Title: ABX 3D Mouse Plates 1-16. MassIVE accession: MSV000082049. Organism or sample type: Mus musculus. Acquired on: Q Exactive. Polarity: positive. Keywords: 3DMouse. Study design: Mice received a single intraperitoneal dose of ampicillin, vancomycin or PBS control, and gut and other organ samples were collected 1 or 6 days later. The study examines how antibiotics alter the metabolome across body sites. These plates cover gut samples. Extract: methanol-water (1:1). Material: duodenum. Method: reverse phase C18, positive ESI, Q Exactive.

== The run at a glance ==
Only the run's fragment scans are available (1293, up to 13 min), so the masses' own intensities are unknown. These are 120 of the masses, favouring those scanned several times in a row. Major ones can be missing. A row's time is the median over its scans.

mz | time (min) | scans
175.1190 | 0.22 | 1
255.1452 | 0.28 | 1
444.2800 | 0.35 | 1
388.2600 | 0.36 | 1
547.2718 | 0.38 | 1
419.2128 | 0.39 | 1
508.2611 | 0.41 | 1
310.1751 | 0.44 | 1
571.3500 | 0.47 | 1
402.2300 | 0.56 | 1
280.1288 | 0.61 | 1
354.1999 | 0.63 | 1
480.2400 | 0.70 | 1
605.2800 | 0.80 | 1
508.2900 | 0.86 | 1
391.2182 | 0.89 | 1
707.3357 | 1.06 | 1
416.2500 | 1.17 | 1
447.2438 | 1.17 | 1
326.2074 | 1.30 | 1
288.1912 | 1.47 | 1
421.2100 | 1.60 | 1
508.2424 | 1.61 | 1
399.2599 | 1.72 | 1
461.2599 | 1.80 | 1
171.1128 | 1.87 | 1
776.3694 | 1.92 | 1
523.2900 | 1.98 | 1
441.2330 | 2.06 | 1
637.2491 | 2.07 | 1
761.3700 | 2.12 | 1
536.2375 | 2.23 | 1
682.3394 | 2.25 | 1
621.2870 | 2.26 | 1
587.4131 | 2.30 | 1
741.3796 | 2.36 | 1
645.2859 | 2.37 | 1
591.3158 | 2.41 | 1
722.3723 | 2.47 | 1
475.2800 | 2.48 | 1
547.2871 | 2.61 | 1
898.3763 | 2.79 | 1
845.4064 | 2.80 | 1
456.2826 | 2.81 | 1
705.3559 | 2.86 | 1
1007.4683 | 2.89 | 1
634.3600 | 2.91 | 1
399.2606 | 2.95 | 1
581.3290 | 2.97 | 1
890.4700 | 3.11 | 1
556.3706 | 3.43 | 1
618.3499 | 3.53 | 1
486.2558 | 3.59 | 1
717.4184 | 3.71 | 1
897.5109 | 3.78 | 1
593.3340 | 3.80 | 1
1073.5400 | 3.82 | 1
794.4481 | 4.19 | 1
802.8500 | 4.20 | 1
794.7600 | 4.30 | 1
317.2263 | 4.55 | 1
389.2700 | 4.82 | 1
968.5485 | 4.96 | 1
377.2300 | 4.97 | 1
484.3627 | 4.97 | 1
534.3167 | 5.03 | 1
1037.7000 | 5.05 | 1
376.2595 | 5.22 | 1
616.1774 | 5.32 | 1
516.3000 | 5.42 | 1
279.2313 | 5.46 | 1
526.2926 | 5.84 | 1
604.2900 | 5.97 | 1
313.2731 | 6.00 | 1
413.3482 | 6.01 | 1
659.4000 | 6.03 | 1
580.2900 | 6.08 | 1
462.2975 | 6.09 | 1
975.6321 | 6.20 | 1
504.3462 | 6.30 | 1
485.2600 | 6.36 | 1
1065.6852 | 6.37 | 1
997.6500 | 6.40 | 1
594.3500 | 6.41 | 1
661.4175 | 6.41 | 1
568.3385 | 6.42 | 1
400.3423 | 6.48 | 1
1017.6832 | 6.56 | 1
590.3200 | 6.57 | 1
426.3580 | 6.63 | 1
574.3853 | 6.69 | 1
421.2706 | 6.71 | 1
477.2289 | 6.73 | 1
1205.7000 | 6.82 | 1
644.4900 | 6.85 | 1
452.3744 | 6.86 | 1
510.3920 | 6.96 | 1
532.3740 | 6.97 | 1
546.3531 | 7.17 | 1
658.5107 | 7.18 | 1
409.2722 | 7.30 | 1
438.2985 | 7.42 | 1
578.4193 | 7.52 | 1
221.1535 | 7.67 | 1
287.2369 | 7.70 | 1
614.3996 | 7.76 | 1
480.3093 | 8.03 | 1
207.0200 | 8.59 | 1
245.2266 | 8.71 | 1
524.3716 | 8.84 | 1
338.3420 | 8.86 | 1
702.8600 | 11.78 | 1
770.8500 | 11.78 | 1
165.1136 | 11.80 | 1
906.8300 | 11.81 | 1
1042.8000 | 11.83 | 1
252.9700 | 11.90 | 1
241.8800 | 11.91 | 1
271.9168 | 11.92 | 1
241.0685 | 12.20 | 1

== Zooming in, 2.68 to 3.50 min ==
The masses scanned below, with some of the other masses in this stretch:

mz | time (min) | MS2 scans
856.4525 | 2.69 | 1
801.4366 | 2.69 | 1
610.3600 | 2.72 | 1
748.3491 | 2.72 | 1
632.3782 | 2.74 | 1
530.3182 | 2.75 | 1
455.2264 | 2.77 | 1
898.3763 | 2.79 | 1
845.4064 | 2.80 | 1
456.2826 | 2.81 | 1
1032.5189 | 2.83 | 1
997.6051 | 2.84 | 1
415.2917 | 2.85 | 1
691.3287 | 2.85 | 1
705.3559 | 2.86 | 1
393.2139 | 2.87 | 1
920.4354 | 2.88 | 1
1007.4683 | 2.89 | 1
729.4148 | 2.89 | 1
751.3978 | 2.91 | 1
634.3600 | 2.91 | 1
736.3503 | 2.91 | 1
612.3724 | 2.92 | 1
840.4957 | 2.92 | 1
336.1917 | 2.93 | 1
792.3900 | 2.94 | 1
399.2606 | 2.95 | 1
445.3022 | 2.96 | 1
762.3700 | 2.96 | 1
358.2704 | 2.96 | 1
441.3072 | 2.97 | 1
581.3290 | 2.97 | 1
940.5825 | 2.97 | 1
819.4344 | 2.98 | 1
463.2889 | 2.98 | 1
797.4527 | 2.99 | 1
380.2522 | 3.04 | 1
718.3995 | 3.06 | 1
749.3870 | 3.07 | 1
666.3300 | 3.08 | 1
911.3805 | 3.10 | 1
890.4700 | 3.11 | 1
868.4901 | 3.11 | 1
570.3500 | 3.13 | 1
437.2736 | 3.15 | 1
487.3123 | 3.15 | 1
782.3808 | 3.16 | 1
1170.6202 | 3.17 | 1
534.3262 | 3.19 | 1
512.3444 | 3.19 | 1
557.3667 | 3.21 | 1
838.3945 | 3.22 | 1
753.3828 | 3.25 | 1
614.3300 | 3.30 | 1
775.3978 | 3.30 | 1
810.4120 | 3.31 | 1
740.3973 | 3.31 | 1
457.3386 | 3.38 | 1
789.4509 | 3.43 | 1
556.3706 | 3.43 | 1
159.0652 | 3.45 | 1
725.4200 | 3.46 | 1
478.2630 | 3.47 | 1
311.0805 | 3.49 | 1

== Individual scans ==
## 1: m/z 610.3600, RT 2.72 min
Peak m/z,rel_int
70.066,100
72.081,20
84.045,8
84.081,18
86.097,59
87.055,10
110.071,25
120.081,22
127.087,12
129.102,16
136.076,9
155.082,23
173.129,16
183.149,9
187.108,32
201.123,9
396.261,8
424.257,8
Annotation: Candidate ion formulas, none certain: C33H48N5O6+, score 0.16. Fragments with one fitting formula: 173.129 C8H17N2O2+, 155.082 C7H11N2O2+, 136.076 C8H10NO+, 127.087 C6H11N2O+, 120.081 C8H10N+, 110.071 C5H8N3+, 87.055 C3H7N2O+, 86.097 C5H12N+, 84.081 C5H10N+, 84.045 C4H6NO+, 72.081 C4H10N+, 70.066 C4H8N+. Possible markers: 120.081 (phenylalanine immonium), 110.071 (histidine immonium), 86.097 (leucine or isoleucine immonium).

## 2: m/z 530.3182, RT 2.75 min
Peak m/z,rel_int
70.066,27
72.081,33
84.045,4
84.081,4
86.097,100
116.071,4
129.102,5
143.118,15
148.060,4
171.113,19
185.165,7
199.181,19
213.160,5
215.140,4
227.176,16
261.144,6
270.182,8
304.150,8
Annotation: Ion C24H44N5O8+, likely [M+H]+ of C24H43N5O8; structure open.
Annotated peaks: 70.066: C4H8N+; 72.081: C4H10N+; 84.081: C5H10N+; 86.097: C5H12N+; 143.118: C7H15N2O+; 171.113: C8H15N2O2+; 185.165: C10H21N2O+; 199.181: C11H23N2O+; 213.160: C11H21N2O2+; 215.140: C10H19N2O3+; 227.176: C12H23N2O2+; 261.144: C11H21N2O5+; 270.182: C13H24N3O3+; 304.150: C12H22N3O6+

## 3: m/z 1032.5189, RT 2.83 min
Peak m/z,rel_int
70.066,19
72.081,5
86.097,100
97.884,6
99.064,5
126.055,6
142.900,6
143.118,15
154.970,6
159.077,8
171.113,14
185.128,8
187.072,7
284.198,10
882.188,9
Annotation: Fragments with one fitting formula: 171.113 C8H15N2O2+, 159.077 C6H11N2O3+, 143.118 C7H15N2O+, 126.055 C6H8NO2+, 86.097 C5H12N+, 70.066 C4H8N+. Possible markers: 86.097 (leucine or isoleucine immonium), 70.066 (proline immonium).

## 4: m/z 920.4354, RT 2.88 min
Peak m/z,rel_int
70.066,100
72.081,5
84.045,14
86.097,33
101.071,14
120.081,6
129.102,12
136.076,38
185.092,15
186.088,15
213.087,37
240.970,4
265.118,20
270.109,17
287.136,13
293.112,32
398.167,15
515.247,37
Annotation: Ion C41H62N9O15+, likely [M+H]+ of C41H61N9O15; structure open.
Annotated peaks: 70.066: C4H8N+; 72.081: C4H10N+; 84.045: C4H6NO+; 86.097: C5H12N+; 101.071: C4H9N2O+; 120.081: C8H10N+; 136.076: C8H10NO+; 185.092: C8H13N2O3+; 186.088: C7H12N3O3+; 213.087: C9H13N2O4+; 265.118: C13H17N2O4+; 293.112: C12H15N5O4+•; 515.247: C21H35N6O9+

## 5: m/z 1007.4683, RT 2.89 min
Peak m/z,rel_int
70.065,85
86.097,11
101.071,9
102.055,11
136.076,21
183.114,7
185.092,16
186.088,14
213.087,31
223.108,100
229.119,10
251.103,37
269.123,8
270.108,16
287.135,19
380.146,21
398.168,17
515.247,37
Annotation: Best ion formula, uncertain: C44H67N10O17+.
Annotated peaks: 70.065: C4H8N+; 86.097: C5H12N+; 101.071: C4H9N2O+; 102.055: C4H8NO2+; 136.076: C8H10NO+; 183.114: C9H15N2O2+; 185.092: C8H13N2O3+; 186.088: C7H12N3O3+; 213.087: C9H13N2O4+; 223.108: C11H15N2O3+; 251.103: C12H15N2O4+; 269.123: C10H21O8+; 270.108: C11H16N3O5+; 287.135: C11H19N4O5+

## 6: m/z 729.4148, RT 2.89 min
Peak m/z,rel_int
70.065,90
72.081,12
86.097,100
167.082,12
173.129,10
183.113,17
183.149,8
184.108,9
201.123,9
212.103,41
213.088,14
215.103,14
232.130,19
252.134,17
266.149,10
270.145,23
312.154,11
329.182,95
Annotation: Best ion formula, uncertain: C32H57N8O11+.
Annotated peaks: 70.065: C4H8N+; 72.081: C4H10N+; 86.097: C5H12N+; 167.082: C8H11N2O2+; 173.129: C8H17N2O2+; 183.113: C9H15N2O2+; 183.149: C10H19N2O+; 184.108: C8H14N3O2+; 201.123: C9H17N2O3+; 212.103: C9H14N3O3+; 213.088: C9H13N2O4+; 215.103: C9H15N2O4+; 232.130: C9H18N3O4+; 252.134: C12H18N3O3+; 266.149: C13H20N3O3+; 270.145: C12H20N3O4+; 312.154: C12H20N6O4+•; 329.182: C14H25N4O5+

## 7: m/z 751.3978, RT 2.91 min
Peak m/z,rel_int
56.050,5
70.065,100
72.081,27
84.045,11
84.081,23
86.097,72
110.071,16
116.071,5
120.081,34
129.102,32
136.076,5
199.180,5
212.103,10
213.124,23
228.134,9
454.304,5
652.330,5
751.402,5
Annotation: Candidate ion formulas, none certain: C33H59N4O15+, score 0.09. Fragments with one fitting formula: 136.076 C8H10NO+, 120.081 C8H10N+, 110.071 C5H8N3+, 86.097 C5H12N+, 84.081 C5H10N+, 84.045 C4H6NO+, 72.081 C4H10N+, 70.065 C4H8N+, 56.050 C3H6N+. Possible markers: 120.081 (phenylalanine immonium), 110.071 (histidine immonium), 86.097 (leucine or isoleucine immonium).

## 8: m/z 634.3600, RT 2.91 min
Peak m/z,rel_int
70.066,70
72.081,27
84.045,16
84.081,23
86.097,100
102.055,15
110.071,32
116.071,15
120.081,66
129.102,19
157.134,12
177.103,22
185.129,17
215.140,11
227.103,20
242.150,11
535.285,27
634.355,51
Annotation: Fragments with one fitting formula: 157.134 C8H17N2O+, 120.081 C8H10N+, 116.071 C5H10NO2+, 110.071 C5H8N3+, 102.055 C4H8NO2+, 86.097 C5H12N+, 84.081 C5H10N+, 84.045 C4H6NO+, 72.081 C4H10N+, 70.066 C4H8N+. Possible markers: 120.081 (phenylalanine immonium), 110.071 (histidine immonium), 86.097 (leucine or isoleucine immonium).

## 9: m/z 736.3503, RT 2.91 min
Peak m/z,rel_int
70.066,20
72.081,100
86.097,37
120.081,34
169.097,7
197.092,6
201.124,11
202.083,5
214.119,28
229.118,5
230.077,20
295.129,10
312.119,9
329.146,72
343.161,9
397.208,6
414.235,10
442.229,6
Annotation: Ion C33H50N7O12+, likely [M+H]+ of C33H49N7O12; structure open.
Ranked candidates for C33H49N7O12 [M+H]+: 0.10 CCC(C)C(NC(=O)C(CC(=O)O)NC(=O)C(CC(N)=O)NC(=O)C(N)C(C)C)C(=O)NC(Cc1ccccc1)C(=O)NC(CCC(=O)O)C(=O)O (in silico); 0.90 not listed
Annotated peaks: 70.066: C4H8N+; 72.081: C4H10N+; 86.097: C5H12N+; 120.081: C8H10N+; 169.097: C8H13N2O2+; 197.092: C9H13N2O3+; 201.124: C9H17N2O3+; 202.083: C7H12N3O4+; 214.119: C9H16N3O3+; 229.118: C10H17N2O4+; 230.077: C8H12N3O5+; 295.129: C14H19N2O5+; 312.119: C13H18N3O6+; 329.146: C13H21N4O6+

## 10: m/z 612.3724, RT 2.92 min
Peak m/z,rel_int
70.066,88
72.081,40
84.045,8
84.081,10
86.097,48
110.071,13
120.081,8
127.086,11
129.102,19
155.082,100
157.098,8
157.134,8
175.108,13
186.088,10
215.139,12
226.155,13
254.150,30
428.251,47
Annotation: Ion C28H50N7O8+, likely [M+H]+ of C28H49N7O8; structure open. This scan alone may not settle the call.
Annotated peaks: 70.066: C4H8N+; 72.081: C4H10N+; 84.045: C4H6NO+; 84.081: C5H10N+; 86.097: C5H12N+; 110.071: C5H8N3+; 120.081: C8H10N+; 127.086: C6H11N2O+; 155.082: C7H11N2O2+; 157.098: C7H13N2O2+; 157.134: C8H17N2O+; 175.108: C7H15N2O3+; 186.088: C7H12N3O3+; 215.139: C10H19N2O3+; 226.155: C11H20N3O2+; 254.150: C12H20N3O3+; 428.251: C19H34N5O6+

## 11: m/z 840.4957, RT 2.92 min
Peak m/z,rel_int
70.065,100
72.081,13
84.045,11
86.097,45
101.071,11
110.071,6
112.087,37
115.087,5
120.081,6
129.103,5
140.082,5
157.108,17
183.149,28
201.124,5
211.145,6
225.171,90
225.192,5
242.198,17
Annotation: Fragments with one fitting formula: 157.108 C6H13N4O+, 140.082 C6H10N3O+, 120.081 C8H10N+, 115.087 C5H11N2O+, 112.087 C5H10N3+, 110.071 C5H8N3+, 101.071 C4H9N2O+, 86.097 C5H12N+, 84.045 C4H6NO+, 72.081 C4H10N+, 70.065 C4H8N+. Possible markers: 86.097 (leucine or isoleucine immonium), 70.065 (proline immonium).

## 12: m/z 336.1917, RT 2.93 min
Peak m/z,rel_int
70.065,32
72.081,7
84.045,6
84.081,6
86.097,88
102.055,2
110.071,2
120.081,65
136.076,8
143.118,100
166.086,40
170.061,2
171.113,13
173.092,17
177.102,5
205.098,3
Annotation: Ion C17H26N3O4+, likely [M+H]+ of C17H25N3O4; structure open.
Ranked candidates for C17H25N3O4 [M+H]+: 0.22 Gly-Ile-Phe, CCC(C)C(NC(=O)CN)C(=O)NC(Cc1ccccc1)C(=O)O; 0.19 Gly-Leu-Phe, CC(C)CC(NC(=O)CN)C(=O)NC(Cc1ccccc1)C(=O)O; 0.59 not listed
Annotated peaks: 70.065: C4H8N+; 72.081: C4H10N+; 84.045: C4H6NO+; 84.081: C5H10N+; 86.097: C5H12N+; 120.081: C8H10N+; 136.076: C8H10NO+; 143.118: C7H15N2O+; 166.086: C9H12NO2+; 171.113: C8H15N2O2+; 173.092: C7H13N2O3+; 177.102: C10H13N2O+

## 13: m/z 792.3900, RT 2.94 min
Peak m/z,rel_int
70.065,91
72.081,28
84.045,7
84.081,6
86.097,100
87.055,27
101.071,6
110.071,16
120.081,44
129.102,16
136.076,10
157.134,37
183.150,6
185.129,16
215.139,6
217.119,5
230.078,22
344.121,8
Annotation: Fragments with one fitting formula: 157.134 C8H17N2O+, 136.076 C8H10NO+, 120.081 C8H10N+, 110.071 C5H8N3+, 101.071 C4H9N2O+, 87.055 C3H7N2O+, 86.097 C5H12N+, 84.081 C5H10N+, 84.045 C4H6NO+, 72.081 C4H10N+, 70.065 C4H8N+. Possible markers: 120.081 (phenylalanine immonium), 110.071 (histidine immonium), 86.097 (leucine or isoleucine immonium).

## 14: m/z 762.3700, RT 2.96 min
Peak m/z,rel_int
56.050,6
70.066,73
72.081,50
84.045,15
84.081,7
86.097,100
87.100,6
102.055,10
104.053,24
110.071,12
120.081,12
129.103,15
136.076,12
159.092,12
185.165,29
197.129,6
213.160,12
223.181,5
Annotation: Ion C32H56N7O12S+, likely [M+H]+ of C32H55N7O12S; structure open. This scan alone may not settle the call.
Annotated peaks: 56.050: C3H6N+; 70.066: C4H8N+; 72.081: C4H10N+; 84.045: C4H6NO+; 84.081: C5H10N+; 86.097: C5H12N+; 102.055: C4H8NO2+; 104.053: C4H10NS+; 110.071: C5H8N3+; 120.081: C8H10N+; 136.076: C8H10NO+; 159.092: C10H11N2+; 185.165: C10H21N2O+; 197.129: C10H17N2O2+; 213.160: C11H21N2O2+; 223.181: C13H23N2O+

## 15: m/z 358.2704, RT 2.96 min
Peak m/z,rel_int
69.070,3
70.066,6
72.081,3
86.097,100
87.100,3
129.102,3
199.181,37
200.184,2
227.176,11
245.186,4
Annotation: Ion C18H36N3O4+, likely [M+H]+ of C18H35N3O4; structure open.
Ranked candidates for C18H35N3O4 [M+H]+: 0.15 Leu-leu-leu, CC(C)CC(N)C(=O)NC(CC(C)C)C(=O)NC(CC(C)C)C(=O)O; 0.04 Ile-Ile-Ile, CCC(C)C(N)C(=O)NC(C(=O)NC(C(=O)O)C(C)CC)C(C)CC; 0.81 not listed
Annotated peaks: 70.066: C4H8N+; 86.097: C5H12N+; 199.181: C11H23N2O+; 227.176: C12H23N2O2+; 245.186: C12H25N2O3+

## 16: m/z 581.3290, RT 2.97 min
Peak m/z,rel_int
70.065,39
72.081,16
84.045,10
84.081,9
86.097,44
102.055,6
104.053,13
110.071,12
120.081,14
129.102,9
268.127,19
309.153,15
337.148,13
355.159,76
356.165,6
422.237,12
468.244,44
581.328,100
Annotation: Best ion formula, uncertain: C27H45N6O8+. Another ion of the same compound would help confirm this.
Annotated peaks: 70.065: C4H8N+; 72.081: C4H10N+; 84.045: C4H6NO+; 84.081: C5H10N+; 86.097: C5H12N+; 102.055: C4H8NO2+; 110.071: C5H8N3+; 120.081: C8H10N+; 581.328: precursor

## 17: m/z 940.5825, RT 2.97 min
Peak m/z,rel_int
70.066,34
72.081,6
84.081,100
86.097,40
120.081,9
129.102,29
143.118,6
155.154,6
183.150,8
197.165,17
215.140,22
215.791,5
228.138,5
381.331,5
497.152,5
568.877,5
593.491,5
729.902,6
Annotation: Ion C43H78N11O12+, likely [M+H]+ of C43H77N11O12; structure open.
Annotated peaks: 70.066: C4H8N+; 72.081: C4H10N+; 84.081: C5H10N+; 86.097: C5H12N+; 120.081: C8H10N+; 143.118: C7H15N2O+; 155.154: C9H19N2+; 183.150: C10H19N2O+; 197.165: C11H21N2O+; 215.140: C10H19N2O3+; 381.331: C15H41N8O3+

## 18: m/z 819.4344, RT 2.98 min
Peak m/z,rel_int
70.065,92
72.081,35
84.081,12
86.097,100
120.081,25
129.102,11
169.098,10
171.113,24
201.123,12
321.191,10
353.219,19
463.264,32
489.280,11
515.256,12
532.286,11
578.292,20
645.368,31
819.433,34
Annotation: Ion C35H60N10NaO11+, likely [M+Na]+ of C35H60N10O11; structure open. Another ion of the same compound would help confirm this.
Annotated peaks: 70.065: C4H8N+; 72.081: C4H10N+; 84.081: C5H10N+; 86.097: C5H12N+; 120.081: C8H10N+; 169.098: C8H13N2O2+; 171.113: C8H15N2O2+; 201.123: C9H17N2O3+; 819.433: precursor

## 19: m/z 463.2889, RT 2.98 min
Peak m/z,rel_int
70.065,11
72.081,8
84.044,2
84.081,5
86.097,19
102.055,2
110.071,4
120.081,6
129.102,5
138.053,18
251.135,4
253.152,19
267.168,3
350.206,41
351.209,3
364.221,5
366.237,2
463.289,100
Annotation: Ion C22H40N4NaO5+, likely [M+Na]+ of C22H40N4O5; structure open.
Annotated peaks: 70.065: C4H8N+; 72.081: C4H10N+; 84.044: C4H6NO+; 84.081: C5H10N+; 86.097: C5H12N+; 102.055: C4H8NO2+; 110.071: C5H8N3+; 120.081: C8H10N+; 138.053: C5H9NNaO2+; 251.135: C8H19N4O5+; 253.152: C11H22N2NaO3+; 267.168: C12H24N2NaO3+; 350.206: C16H29N3NaO4+; 364.221: C17H31N3NaO4+ loss of C5H9NO; 366.237: C17H33N3NaO4+ loss of C5H7NO; 463.289: precursor

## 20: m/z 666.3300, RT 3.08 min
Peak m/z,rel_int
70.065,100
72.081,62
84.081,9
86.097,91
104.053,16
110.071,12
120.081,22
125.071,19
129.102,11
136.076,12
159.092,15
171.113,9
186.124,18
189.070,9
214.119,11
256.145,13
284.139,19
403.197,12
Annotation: Fragments with one fitting formula: 171.113 C8H15N2O2+, 159.092 C10H11N2+, 136.076 C8H10NO+, 125.071 C6H9N2O+, 120.081 C8H10N+, 110.071 C5H8N3+, 86.097 C5H12N+, 84.081 C5H10N+, 72.081 C4H10N+, 70.065 C4H8N+. Possible markers: 159.092 (tryptophan immonium), 120.081 (phenylalanine immonium), 86.097 (leucine or isoleucine immonium).

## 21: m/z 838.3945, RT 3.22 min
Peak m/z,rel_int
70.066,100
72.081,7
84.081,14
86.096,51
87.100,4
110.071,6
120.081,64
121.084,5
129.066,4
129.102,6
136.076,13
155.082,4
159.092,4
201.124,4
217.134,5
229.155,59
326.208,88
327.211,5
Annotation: Fragments with one fitting formula: 136.076 C8H10NO+, 120.081 C8H10N+, 110.071 C5H8N3+, 86.096 C5H12N+, 84.081 C5H10N+, 72.081 C4H10N+, 70.066 C4H8N+. Possible markers: 120.081 (phenylalanine immonium), 86.096 (leucine or isoleucine immonium), 70.066 (proline immonium).

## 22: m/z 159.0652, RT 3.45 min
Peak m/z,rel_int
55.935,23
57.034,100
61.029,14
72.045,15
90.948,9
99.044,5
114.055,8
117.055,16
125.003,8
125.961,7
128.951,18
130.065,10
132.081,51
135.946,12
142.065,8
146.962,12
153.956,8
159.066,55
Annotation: Best ion formula, uncertain: C7H11O4+.

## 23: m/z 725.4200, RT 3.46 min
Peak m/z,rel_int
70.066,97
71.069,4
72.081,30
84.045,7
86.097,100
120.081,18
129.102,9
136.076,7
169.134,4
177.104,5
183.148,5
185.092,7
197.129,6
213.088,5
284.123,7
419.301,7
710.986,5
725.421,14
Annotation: Fragments with one fitting formula: 136.076 C8H10NO+, 120.081 C8H10N+, 86.097 C5H12N+, 84.045 C4H6NO+, 72.081 C4H10N+, 70.066 C4H8N+. Possible markers: 120.081 (phenylalanine immonium), 86.097 (leucine or isoleucine immonium), 70.066 (proline immonium).

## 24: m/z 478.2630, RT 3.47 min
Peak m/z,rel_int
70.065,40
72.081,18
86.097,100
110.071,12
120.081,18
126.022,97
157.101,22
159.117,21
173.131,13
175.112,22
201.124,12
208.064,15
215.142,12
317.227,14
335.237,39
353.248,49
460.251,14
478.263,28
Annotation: Best ion formula, uncertain: C26H40NO5S+.
Annotated peaks: 70.065: C4H8N+; 72.081: C4H10N+; 86.097: C5H12N+; 120.081: C8H10N+; 126.022: C2H8NO3S+; 157.101: C12H13+; 159.117: C12H15+; 175.112: C12H15O+; 208.064: C7H14NO4S+; 317.227: C24H29+; 335.237: C24H31O+; 353.248: C24H33O2+; 460.251: C26H38NO4S+ loss of H2O; 478.263: precursor

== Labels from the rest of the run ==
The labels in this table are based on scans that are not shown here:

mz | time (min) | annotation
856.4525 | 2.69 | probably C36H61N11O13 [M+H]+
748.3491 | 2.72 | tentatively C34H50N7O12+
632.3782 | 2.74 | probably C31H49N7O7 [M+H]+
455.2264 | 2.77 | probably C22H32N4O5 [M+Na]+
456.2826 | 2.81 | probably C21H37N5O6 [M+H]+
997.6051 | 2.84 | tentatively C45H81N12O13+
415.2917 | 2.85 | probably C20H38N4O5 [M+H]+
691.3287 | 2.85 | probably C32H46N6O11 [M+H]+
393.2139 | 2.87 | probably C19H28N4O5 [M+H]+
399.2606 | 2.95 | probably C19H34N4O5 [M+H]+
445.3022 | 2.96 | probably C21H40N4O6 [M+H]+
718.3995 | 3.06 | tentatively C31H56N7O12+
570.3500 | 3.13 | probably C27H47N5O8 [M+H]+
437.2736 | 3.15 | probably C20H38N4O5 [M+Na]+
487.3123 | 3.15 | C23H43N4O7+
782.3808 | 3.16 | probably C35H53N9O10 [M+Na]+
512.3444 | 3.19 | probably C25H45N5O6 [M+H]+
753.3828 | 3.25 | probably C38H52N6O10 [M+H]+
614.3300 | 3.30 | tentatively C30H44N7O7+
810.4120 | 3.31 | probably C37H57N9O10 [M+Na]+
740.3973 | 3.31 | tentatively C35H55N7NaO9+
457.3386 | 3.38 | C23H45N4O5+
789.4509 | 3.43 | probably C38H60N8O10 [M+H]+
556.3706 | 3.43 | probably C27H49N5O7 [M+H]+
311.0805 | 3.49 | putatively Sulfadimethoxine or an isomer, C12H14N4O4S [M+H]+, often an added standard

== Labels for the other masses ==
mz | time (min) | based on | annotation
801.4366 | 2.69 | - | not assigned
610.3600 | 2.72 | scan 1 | not assigned
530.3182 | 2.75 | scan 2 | probably C24H43N5O8 [M+H]+
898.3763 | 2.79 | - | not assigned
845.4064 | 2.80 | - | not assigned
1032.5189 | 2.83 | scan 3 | not assigned
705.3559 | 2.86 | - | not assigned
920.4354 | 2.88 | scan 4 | probably C41H61N9O15 [M+H]+
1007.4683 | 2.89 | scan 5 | tentatively C44H67N10O17+
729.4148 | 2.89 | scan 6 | tentatively C32H57N8O11+
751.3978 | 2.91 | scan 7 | not assigned
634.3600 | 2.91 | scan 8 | not assigned
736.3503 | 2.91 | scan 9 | probably C33H49N7O12 [M+H]+
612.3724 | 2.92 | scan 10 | probably C28H49N7O8 [M+H]+
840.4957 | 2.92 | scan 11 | not assigned
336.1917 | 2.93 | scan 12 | probably C17H25N3O4 [M+H]+
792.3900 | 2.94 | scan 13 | not assigned
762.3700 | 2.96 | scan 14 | probably C32H55N7O12S [M+H]+
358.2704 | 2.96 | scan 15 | probably C18H35N3O4 [M+H]+
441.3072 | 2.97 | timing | probably [M+H]+ of the molecule that gives 463.2889 (C22H40N4O5)
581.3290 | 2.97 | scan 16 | tentatively C27H45N6O8+
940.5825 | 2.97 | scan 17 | probably C43H77N11O12 [M+H]+
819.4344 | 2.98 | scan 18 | probably C35H60N10O11 [M+Na]+
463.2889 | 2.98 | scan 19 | probably C22H40N4O5 [M+Na]+
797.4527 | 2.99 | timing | probably [M+H]+ of the molecule that gives 819.4344 (C35H60N10O11)
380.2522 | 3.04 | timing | probably [M+Na]+ of the molecule that gives 358.2704 (C18H35N3O4)
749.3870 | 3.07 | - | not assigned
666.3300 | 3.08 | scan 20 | not assigned
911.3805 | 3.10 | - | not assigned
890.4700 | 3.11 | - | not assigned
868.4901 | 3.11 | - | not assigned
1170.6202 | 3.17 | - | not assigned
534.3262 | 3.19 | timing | probably [M+Na]+ of the molecule that gives 512.3444 (C25H45N5O6)
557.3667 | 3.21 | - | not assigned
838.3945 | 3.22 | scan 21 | not assigned
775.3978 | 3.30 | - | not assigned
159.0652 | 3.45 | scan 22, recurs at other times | tentatively C7H11O4+ (perhaps background, or a peak's tail)
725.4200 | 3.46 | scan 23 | not assigned
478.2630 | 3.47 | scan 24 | tentatively C26H40NO5S+

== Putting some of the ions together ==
- At 2.96 min, 2 masses probably come from one molecule, C18H35N3O4: 358.2704 [M+H]+ and 380.2522 [M+Na]+.
- At 2.98 min, 2 masses probably come from one molecule, C35H60N10O11: 819.4344 [M+Na]+ and 797.4527 [M+H]+.
- At 2.98 min, 2 masses probably come from one molecule, C22H40N4O5: 463.2889 [M+Na]+ and 441.3072 [M+H]+.
- At 3.19 min, 2 masses probably come from one molecule, C25H45N5O6: 512.3444 [M+H]+ and 534.3262 [M+Na]+.